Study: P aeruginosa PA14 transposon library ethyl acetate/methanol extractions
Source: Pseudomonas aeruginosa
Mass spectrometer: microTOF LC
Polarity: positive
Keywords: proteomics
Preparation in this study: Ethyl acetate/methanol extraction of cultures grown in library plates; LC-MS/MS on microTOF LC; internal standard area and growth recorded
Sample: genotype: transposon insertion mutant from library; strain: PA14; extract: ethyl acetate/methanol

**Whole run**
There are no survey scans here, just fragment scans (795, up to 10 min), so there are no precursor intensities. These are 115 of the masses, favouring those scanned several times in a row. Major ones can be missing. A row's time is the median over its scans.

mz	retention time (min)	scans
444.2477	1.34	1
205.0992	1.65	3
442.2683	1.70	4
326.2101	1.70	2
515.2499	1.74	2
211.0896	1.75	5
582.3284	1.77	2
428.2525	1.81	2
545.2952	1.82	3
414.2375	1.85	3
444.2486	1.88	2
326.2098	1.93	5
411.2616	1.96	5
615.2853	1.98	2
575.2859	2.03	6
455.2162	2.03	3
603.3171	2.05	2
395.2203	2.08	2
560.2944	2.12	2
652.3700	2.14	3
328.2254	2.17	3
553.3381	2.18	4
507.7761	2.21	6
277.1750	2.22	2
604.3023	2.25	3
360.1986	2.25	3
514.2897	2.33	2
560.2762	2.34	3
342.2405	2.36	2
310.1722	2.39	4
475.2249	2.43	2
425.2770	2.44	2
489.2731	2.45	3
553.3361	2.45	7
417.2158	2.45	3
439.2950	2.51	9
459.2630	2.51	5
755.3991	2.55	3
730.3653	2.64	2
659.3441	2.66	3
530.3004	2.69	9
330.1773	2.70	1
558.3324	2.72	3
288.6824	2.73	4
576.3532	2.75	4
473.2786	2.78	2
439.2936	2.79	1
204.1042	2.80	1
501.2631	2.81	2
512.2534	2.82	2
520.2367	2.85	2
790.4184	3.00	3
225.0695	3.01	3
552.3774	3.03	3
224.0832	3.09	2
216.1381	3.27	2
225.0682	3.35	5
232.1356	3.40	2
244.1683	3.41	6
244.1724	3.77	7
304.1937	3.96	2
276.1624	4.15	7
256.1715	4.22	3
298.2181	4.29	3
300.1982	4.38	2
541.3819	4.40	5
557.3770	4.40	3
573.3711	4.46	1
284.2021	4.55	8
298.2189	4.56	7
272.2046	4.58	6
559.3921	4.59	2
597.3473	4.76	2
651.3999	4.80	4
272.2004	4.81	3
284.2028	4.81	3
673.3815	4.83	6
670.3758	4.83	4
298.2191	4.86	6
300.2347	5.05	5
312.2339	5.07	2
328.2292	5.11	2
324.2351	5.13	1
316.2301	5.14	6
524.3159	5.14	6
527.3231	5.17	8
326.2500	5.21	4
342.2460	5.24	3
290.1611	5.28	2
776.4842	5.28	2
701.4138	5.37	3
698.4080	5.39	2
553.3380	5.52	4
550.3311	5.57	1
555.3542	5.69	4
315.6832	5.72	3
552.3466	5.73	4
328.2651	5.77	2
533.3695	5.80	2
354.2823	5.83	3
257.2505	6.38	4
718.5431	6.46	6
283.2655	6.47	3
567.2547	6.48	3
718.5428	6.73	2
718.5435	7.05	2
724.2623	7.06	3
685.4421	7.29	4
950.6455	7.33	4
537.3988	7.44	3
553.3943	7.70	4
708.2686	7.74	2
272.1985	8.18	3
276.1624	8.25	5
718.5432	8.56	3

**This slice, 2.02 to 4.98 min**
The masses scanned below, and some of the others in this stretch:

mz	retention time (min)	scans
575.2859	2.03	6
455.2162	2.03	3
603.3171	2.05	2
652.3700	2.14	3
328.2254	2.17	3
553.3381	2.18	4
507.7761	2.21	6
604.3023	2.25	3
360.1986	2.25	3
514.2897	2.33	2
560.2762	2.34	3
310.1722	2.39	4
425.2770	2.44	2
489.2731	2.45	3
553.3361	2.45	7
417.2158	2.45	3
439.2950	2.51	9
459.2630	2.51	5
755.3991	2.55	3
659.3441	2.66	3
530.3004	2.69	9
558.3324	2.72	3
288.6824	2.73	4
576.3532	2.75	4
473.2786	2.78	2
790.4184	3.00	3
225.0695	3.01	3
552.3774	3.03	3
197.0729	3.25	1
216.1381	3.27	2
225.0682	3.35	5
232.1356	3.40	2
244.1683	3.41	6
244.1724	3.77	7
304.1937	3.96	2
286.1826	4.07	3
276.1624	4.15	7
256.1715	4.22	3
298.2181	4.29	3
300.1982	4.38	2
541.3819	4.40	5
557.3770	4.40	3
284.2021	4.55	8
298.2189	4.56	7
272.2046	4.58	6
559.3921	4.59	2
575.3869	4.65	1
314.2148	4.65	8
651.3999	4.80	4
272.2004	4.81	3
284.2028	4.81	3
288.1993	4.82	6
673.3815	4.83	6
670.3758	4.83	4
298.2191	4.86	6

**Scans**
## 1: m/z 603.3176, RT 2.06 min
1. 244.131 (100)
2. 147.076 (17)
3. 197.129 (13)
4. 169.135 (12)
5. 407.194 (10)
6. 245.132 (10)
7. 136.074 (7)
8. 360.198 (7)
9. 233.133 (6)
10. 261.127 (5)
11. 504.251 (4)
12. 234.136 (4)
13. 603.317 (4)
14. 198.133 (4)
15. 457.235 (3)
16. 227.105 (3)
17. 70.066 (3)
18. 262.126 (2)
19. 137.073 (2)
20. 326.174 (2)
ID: Likely CC(C)C(N)C(=O)N1CCCC1C(=O)NC(Cc1ccc(O)cc1)C(=O)N1CCCC1C(=O)NC(CCC(N)=O)C(=O)O or a close isomer (C29H42N6O8, [M+H]+). Class: Polypeptides.
Peaks:
- 147.076 = C5H11N2O3+
- 169.135 = C9H17N2O+
- 197.129 = C10H17N2O2+
- 233.133 = C18H17+
- 261.127 = C19H17O+
- 603.317 = precursor

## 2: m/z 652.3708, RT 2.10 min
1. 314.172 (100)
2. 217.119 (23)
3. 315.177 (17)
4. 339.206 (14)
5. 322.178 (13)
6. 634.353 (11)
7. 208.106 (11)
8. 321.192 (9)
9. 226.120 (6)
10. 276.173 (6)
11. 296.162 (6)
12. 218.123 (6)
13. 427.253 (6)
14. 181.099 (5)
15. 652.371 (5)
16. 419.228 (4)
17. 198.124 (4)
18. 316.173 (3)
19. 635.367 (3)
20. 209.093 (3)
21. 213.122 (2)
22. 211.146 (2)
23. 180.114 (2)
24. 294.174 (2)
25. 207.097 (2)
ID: Ion C30H50N7O9+, likely [M+H]+ of C30H49N7O9; structure open. Class: Polypeptides.
Peaks:
- 181.099 = C14H13+
- 226.120 = C10H16N3O3+
- 634.353 = C30H48N7O8+ (H2O lost)
- 652.371 = precursor
Possible structures for C30H49N7O9 [M+H]+ (probability):
- 13% CC(C)CC(NC(=O)C1CCCN1C(=O)C(N)CCC(N)=O)C(=O)N1CCCC1C(=O)N1CCCC1C(=O)NC(C(=O)O)C(C)O (in silico)
- 87% something else

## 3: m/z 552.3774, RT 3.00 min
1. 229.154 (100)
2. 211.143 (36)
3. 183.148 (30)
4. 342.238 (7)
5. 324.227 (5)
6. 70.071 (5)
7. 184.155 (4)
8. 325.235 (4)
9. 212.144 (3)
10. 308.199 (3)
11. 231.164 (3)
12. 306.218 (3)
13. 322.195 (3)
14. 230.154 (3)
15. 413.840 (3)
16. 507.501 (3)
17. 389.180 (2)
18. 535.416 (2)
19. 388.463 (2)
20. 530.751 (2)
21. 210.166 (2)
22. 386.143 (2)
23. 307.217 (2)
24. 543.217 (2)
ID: Ion C28H50N5O6+, likely [M+H]+ of C28H49N5O6; structure open.
Peaks:
- 183.148 = C10H19N2O+
- 184.155 = C8H18N5+
- 211.143 = C11H19N2O2+
- 229.154 = C11H21N2O3+
Possible structures for C28H49N5O6 [M+H]+ (probability):
- 15% CC(C)CC(N)C(=O)N1CCCC1C(=O)NC(CC(C)C)C(=O)N1CCCC1C(=O)NC(CC(C)C)C(=O)O
- 3% CCC(C)C(N)C(=O)N1CCCC1C(=O)NC(C(=O)N1CCCC1C(=O)NC(C(=O)O)C(C)CC)C(C)CC (in silico)
- 82% something else

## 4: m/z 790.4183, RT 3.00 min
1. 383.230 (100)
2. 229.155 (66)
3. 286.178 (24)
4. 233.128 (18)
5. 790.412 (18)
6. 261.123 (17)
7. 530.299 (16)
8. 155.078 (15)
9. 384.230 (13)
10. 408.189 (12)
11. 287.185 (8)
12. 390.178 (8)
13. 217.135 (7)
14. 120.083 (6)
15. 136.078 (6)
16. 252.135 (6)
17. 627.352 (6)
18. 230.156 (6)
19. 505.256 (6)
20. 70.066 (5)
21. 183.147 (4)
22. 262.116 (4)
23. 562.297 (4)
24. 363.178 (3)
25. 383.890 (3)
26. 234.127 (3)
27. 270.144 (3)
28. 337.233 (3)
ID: Likely CCC(C)C(NC(=O)C1CCCN1C(=O)CNC(=O)C1CCCN1C(=O)C(Cc1ccccc1)NC(=O)C1CCCN1C(=O)C(N)Cc1ccc(O)cc1)C(=O)O or a close isomer (C41H55N7O9, [M+H]+).
Peaks:
- 70.066 = C4H8N+
- 217.135 = C13H17N2O+
- 229.155 = C11H21N2O3+
- 233.128 = C13H17N2O2+
- 261.123 = C14H17N2O3+
- 790.412 = precursor

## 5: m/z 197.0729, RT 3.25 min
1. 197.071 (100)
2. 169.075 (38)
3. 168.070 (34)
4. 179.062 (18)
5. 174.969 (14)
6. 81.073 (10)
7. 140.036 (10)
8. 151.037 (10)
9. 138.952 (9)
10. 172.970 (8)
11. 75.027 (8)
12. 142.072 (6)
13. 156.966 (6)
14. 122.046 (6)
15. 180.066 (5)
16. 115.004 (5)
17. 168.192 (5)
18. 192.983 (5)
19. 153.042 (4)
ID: Ion C12H9N2O+, likely [M+H]+ of C12H8N2O; structure open.

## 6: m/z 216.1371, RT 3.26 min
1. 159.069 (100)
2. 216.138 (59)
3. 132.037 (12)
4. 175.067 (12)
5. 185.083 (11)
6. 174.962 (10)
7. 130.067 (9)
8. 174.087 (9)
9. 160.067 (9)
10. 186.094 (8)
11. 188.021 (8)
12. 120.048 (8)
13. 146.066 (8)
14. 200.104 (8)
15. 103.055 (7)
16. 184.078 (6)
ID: Ion C14H18NO+, likely [M+H]+ of C14H17NO; structure open.
Peaks:
- 103.055 = C8H7+
- 216.138 = precursor
Possible structures for C14H17NO [M+H]+ (probability):
- 16% Pseudane V, CCCCCc1cc(=O)c2ccccc2[nH]1
- 84% something else

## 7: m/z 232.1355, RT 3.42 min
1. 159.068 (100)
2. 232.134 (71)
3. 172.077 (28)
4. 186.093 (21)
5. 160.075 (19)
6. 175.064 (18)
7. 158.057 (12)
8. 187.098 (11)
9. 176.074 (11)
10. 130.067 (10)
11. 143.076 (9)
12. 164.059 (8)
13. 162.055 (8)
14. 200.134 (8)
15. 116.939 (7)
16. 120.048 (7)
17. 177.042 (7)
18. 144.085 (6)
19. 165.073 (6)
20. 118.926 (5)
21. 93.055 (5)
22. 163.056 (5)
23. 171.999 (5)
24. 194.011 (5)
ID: Ion C14H18NO2+, likely [M+H]+ of C14H17NO2; structure open.
Peaks:
- 160.075 = C10H10NO+ (C4H8O lost)
- 162.055 = C9H8NO2+ (C5H10 lost)
- 172.077 = C11H10NO+ (C3H8O lost)
- 186.093 = C12H12NO+ (C2H6O lost)
- 232.134 = precursor

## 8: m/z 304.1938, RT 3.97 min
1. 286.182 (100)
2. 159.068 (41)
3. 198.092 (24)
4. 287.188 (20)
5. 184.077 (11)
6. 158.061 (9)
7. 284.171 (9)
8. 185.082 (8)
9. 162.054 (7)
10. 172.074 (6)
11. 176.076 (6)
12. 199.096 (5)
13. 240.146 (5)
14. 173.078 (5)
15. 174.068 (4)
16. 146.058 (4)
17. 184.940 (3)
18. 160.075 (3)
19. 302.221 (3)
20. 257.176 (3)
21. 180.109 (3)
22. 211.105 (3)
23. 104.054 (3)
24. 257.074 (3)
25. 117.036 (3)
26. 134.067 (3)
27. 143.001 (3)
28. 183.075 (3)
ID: Ion formula probably C18H26NO3+.
Peaks:
- 158.061 = C10H8NO+
- 162.054 = C9H8NO2+
- 172.074 = C11H10NO+
- 286.182 = C18H24NO2+ (H2O lost)

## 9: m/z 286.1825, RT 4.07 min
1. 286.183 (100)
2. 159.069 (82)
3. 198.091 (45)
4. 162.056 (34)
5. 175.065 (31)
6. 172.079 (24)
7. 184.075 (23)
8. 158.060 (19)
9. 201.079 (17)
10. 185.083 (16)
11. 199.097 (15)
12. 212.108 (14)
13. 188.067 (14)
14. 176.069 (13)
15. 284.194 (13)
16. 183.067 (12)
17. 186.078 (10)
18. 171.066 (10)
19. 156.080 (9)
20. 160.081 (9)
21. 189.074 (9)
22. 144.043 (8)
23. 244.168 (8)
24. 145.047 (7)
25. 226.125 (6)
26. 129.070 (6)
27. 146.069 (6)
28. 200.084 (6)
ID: Tentatively 1-hydroxy-2-(non-1-en-1-yl)quinolin-4-one, CCCCCCCC=Cc1cc(=O)c2ccccc2n1O (C18H23NO2, [M+H]+). Class: Quinolines and derivatives.
Peaks:
- 129.070 = C10H9+
- 144.043 = C9H6NO+
- 156.080 = C11H10N+
- 158.060 = C10H8NO+
- 162.056 = C9H8NO2+
- 198.091 = C13H12NO+ (C5H12O lost)
- 212.108 = C14H14NO+ (C4H10O lost)
- 226.125 = C15H16NO+ (C3H8O lost)
- 244.168 = C16H22NO+ (C2H2O lost)
- 286.183 = precursor
Possible structures for C18H23NO2 [M+H]+ (probability):
- 55% 1-hydroxy-2-(non-1-en-1-yl)quinolin-4-one, CCCCCCCC=Cc1cc(=O)c2ccccc2n1O
- 17% CCCCCC=CCc1c(C)c(O)c2ccccc2[n+]1[O-]
- 28% something else

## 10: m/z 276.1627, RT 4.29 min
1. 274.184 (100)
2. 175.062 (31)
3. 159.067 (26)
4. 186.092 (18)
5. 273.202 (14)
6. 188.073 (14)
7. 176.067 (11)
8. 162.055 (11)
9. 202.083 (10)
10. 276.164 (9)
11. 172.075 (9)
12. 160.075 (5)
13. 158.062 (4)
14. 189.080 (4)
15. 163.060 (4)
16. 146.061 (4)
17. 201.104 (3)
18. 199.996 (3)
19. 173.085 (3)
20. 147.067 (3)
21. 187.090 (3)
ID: Ion formula probably C16H22NO3+. This scan alone may not settle the call. Some main peaks are unassigned, so the spectrum may be mixed.

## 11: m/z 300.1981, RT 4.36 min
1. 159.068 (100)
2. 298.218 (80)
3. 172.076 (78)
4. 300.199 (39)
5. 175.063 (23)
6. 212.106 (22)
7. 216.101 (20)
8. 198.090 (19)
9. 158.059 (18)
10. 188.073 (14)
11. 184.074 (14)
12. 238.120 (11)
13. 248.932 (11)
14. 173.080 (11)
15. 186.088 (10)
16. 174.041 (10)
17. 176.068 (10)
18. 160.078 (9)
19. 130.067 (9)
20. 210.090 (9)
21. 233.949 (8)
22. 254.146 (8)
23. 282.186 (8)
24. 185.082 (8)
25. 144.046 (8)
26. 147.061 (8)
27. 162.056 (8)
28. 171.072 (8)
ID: Reads as calcium adduct ion (CaC18H30N+).

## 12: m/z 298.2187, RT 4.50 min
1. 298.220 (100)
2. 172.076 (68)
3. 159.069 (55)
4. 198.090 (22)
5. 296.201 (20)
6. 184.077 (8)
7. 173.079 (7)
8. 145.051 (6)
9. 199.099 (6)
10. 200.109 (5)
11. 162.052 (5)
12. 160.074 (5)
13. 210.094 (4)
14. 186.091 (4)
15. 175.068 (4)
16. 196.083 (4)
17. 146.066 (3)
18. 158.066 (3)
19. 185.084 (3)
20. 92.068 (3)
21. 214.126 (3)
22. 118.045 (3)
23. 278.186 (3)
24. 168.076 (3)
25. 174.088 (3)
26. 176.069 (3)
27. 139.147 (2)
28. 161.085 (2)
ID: Ion formula probably C20H28NO+. This scan alone may not settle the call.
Peaks:
- 172.076 = C11H10NO+
- 184.077 = C12H10NO+
- 186.091 = C12H12NO+
- 198.090 = C13H12NO+
- 200.109 = C13H14NO+ (C7H14 lost)
- 298.220 = precursor

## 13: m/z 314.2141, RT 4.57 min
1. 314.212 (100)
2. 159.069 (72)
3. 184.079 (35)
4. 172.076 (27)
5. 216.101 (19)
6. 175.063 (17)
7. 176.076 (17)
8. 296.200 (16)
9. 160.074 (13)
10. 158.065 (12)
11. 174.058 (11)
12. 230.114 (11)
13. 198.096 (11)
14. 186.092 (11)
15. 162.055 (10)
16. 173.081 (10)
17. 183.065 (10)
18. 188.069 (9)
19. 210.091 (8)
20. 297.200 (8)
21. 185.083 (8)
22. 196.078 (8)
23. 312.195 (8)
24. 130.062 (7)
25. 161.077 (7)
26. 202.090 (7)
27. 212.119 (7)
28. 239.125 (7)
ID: Ion C20H28NO2+, likely [M+H]+ of C20H27NO2; structure open. Class: Quinolines and derivatives.
Peaks:
- 162.055 = C9H8NO2+
- 172.076 = C11H10NO+
- 186.092 = C12H12NO+
- 188.069 = C11H10NO2+
- 216.101 = C13H14NO2+ (C7H14 lost)
- 296.200 = C20H26NO+ (H2O lost)
- 314.212 = precursor

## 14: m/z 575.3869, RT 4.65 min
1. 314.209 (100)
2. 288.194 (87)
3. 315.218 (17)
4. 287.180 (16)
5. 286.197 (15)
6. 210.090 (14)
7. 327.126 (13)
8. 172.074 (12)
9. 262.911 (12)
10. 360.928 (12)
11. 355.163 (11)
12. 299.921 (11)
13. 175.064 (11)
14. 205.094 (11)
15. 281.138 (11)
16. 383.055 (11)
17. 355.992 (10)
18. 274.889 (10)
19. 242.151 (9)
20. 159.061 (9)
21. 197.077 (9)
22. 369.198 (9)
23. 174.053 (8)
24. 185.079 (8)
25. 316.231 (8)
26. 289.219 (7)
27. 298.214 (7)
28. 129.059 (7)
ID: Ion C36H51N2O4+, likely [2M+H]+ of C18H25NO2; structure open. Another ion of the same compound would help confirm this.
Peaks:
- 172.074 = C11H10NO+
- 174.053 = C10H8NO2+
- 210.090 = C14H12NO+
- 287.180 = C22H23+
- 288.194 = C18H26NO2+
- 289.219 = C19H29O2+
- 314.209 = C20H28NO2+
- 355.163 = C20H23N2O4+

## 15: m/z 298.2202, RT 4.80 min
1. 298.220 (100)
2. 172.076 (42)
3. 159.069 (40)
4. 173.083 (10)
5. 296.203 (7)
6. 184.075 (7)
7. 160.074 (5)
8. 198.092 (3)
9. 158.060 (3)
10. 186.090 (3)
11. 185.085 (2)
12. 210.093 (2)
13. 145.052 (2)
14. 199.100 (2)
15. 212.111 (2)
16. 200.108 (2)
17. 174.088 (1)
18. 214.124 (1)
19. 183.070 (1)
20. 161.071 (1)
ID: Tentatively CCCCCCCCC=CCc1cc(=O)c2ccccc2[nH]1 or a related isomer (C20H27NO, [M+H]+). Class: Quinolines and derivatives.
Peaks:
- 158.060 = C10H8NO+
- 172.076 = C11H10NO+
- 184.075 = C12H10NO+
- 186.090 = C12H12NO+
- 198.092 = C13H12NO+
- 298.220 = precursor

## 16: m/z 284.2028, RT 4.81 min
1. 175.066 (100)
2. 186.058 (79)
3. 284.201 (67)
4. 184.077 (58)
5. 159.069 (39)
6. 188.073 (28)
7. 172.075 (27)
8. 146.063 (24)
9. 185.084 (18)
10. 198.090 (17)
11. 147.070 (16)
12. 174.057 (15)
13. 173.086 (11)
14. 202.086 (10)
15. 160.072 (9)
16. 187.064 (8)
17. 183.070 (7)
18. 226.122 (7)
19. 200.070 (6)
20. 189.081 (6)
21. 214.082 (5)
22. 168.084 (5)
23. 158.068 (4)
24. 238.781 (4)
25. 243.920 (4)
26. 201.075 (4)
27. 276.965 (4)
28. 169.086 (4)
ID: Reads as calcium adduct ion (CaC13H30N3O+).

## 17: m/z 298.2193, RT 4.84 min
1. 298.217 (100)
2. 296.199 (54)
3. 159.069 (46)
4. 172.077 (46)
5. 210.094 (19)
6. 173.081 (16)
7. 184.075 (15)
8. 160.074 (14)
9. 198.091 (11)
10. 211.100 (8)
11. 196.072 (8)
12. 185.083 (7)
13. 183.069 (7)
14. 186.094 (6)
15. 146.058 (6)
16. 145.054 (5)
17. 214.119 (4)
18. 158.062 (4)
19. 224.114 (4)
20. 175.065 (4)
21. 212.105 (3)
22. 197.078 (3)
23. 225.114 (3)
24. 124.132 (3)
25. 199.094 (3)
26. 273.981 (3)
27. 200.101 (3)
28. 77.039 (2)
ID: Ion formula probably C20H28NO+. This scan alone may not settle the call.

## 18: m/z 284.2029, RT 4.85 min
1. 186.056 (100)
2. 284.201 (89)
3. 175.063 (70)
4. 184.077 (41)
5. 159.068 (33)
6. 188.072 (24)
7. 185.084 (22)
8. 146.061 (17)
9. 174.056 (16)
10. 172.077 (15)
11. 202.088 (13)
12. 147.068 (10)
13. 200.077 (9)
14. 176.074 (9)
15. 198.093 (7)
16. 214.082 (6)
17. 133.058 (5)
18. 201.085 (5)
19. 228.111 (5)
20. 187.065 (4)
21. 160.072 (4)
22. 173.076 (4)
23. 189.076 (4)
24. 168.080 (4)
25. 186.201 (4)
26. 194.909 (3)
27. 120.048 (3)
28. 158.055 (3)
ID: Reads as calcium adduct ion (CaC13H30N3O+).

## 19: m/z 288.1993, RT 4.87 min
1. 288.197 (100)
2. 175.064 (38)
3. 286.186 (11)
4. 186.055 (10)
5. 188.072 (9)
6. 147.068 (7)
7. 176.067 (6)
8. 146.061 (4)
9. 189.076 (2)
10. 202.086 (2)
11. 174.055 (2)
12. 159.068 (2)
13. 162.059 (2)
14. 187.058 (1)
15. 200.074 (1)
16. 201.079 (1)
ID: Reads as magnesium adduct ion (MgC14H29N2ONa+).

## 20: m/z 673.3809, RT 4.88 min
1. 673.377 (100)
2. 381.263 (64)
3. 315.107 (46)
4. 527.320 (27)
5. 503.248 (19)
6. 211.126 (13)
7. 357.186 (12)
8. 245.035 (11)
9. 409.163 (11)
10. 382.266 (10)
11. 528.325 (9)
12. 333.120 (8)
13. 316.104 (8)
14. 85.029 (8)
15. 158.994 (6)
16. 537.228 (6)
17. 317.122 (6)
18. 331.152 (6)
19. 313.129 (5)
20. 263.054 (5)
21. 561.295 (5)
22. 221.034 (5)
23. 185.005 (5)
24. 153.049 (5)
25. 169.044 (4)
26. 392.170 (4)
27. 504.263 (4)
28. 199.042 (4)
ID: Tentatively Rha-Rha-C10-C10, CCCCCCCC(CC(=O)O)OC(=O)CC(CCCCCCC)OC1OC(C)C(O)C(O)C1OC1OC(C)C(O)C(O)C1O or a related isomer (C32H58O13, [M+Na]+). Class: Fatty Acyls.
Peaks:
- 85.029 = C4H5O2+
- 158.994 = C5H3O6+
- 185.005 = C5H6NaO6+
- 333.120 = C14H21O9+
- 527.320 = C26H48NaO9+
- 561.295 = C27H45O12+
- 673.377 = precursor

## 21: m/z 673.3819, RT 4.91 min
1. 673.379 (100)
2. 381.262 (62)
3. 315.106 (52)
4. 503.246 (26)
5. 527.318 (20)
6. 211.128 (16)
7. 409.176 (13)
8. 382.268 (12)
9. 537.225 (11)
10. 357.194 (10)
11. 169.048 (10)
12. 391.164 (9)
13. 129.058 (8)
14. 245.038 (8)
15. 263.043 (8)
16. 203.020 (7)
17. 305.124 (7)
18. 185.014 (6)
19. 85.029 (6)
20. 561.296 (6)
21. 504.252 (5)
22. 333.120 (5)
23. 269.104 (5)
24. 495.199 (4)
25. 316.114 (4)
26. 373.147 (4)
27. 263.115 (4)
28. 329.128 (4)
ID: Tentatively Rha-Rha-C10-C10, CCCCCCCC(CC(=O)O)OC(=O)CC(CCCCCCC)OC1OC(C)C(O)C(O)C1OC1OC(C)C(O)C(O)C1O or a related isomer (C32H58O13, [M+Na]+). Class: Fatty Acyls.
Peaks:
- 85.029 = C4H5O2+
- 203.020 = C7H7O7+
- 263.115 = C11H19O7+
- 269.104 = C13H17O6+
- 333.120 = C14H21O9+
- 357.194 = C18H29O7+
- 391.164 = C17H27O10+
- 495.199 = C19H36NaO13+
- 527.318 = C26H48NaO9+
- 561.296 = C27H45O12+
- 673.379 = precursor

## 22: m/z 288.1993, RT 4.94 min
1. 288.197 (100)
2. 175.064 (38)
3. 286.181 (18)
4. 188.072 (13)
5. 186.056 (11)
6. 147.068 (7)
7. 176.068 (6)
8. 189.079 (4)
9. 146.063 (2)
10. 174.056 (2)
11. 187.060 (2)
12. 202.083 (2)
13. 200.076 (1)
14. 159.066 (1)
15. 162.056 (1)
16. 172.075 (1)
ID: Reads as calcium adduct ion (CaC17H30N+).

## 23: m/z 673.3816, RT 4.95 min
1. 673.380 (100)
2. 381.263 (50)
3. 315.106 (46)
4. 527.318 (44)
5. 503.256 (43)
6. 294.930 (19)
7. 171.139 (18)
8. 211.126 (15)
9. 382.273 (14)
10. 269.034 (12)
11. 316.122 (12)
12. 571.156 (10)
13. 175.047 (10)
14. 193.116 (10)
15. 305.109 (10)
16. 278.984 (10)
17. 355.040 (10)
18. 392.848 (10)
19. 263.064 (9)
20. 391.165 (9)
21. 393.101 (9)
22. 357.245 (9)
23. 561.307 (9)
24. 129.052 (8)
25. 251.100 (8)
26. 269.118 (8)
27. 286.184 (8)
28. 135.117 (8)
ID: Tentatively Rha-Rha-C10-C10, CCCCCCCC(CC(=O)O)OC(=O)CC(CCCCCCC)OC1OC(C)C(O)C(O)C1OC1OC(C)C(O)C(O)C1O or a related isomer (C32H58O13, [M+Na]+). Class: Fatty Acyls. This scan alone may not settle the call.
Peaks:
- 129.052 = C4H10NaO3+
- 135.117 = C10H15+
- 171.139 = C10H19O2+
- 263.064 = C6H15O11+
- 269.118 = C17H17O3+
- 305.109 = C9H21O11+
- 357.245 = C23H33O3+
- 527.318 = C26H48NaO9+
- 673.380 = precursor

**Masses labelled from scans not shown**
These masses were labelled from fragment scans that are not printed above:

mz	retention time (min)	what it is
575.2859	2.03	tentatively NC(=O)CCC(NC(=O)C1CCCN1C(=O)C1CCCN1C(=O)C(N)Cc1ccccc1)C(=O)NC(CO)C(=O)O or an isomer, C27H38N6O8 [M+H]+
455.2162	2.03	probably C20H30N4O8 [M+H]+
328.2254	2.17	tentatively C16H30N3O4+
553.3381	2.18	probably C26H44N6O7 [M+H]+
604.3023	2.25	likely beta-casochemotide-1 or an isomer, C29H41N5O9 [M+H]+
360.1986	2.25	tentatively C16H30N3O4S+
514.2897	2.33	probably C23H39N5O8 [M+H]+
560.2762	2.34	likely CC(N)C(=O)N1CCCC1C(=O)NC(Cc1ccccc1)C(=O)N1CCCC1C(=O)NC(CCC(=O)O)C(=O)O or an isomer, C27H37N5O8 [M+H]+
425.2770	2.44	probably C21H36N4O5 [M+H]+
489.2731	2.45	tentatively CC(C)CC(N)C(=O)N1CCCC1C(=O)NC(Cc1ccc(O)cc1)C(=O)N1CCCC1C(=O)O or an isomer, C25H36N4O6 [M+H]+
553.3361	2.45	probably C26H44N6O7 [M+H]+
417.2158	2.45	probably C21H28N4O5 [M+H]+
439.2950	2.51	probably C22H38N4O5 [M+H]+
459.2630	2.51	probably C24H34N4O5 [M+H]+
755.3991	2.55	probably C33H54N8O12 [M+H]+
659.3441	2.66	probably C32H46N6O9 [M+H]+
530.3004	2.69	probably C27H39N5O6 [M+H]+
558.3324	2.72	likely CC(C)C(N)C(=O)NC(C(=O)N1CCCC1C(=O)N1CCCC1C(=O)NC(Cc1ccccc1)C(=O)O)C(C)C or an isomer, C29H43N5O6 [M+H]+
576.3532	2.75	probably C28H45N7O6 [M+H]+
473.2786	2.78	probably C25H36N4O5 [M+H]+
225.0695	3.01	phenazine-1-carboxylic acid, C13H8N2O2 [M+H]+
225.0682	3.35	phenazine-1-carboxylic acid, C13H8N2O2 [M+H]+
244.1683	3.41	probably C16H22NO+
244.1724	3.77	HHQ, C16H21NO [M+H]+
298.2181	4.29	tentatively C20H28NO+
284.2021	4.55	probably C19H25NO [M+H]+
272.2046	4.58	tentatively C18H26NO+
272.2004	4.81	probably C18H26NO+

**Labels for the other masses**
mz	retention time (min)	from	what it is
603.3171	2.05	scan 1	likely CC(C)C(N)C(=O)N1CCCC1C(=O)NC(Cc1ccc(O)cc1)C(=O)N1CCCC1C(=O)NC(CCC(N)=O)C(=O)O or an isomer, C29H42N6O8 [M+H]+
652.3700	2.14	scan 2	probably C30H49N7O9 [M+H]+
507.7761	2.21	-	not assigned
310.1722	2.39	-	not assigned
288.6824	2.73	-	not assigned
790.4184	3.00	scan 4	likely CCC(C)C(NC(=O)C1CCCN1C(=O)CNC(=O)C1CCCN1C(=O)C(Cc1ccccc1)NC(=O)C1CCCN1C(=O)C(N)Cc1ccc(O)cc1)C(=O)O or an isomer, C41H55N7O9 [M+H]+
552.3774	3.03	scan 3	probably C28H49N5O6 [M+H]+
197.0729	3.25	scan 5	probably C12H8N2O [M+H]+
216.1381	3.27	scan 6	probably C14H17NO [M+H]+
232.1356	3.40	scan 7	probably C14H17NO2 [M+H]+
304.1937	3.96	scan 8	tentatively C18H26NO3+
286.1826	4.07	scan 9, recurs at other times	tentatively 1-hydroxy-2-(non-1-en-1-yl)quinolin-4-one, C18H23NO2 [M+H]+ (perhaps background, or a peak's tail)
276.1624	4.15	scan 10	tentatively C16H22NO3+ (the spectrum may be mixed)
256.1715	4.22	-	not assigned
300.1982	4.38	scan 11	probably a calcium adduct ion
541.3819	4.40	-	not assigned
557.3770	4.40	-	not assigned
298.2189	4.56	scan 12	tentatively C20H28NO+
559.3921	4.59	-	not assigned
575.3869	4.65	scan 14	probably C18H25NO2 [2M+H]+
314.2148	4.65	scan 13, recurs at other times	probably C20H27NO2 [M+H]+ (perhaps background, or a peak's tail)
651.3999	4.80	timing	probably [M+H]+ of the molecule that gives 673.3815 (tentatively Rha-Rha-C10-C10 or an isomer)
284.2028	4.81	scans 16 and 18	probably a calcium adduct ion
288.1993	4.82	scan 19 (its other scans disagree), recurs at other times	probably a magnesium adduct ion (perhaps background, or a peak's tail)
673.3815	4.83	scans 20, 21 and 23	tentatively Rha-Rha-C10-C10 or an isomer, C32H58O13 [M+Na]+
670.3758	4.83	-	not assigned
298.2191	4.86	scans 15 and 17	tentatively CCCCCCCCC=CCc1cc(=O)c2ccccc2[nH]1 or an isomer, C20H27NO [M+H]+

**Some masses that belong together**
- At 4.83 min, 2 masses probably come from one molecule, tentatively Rha-Rha-C10-C10 or an isomer (C32H58O13): 673.3815 [M+Na]+ and 651.3999 [M+H]+.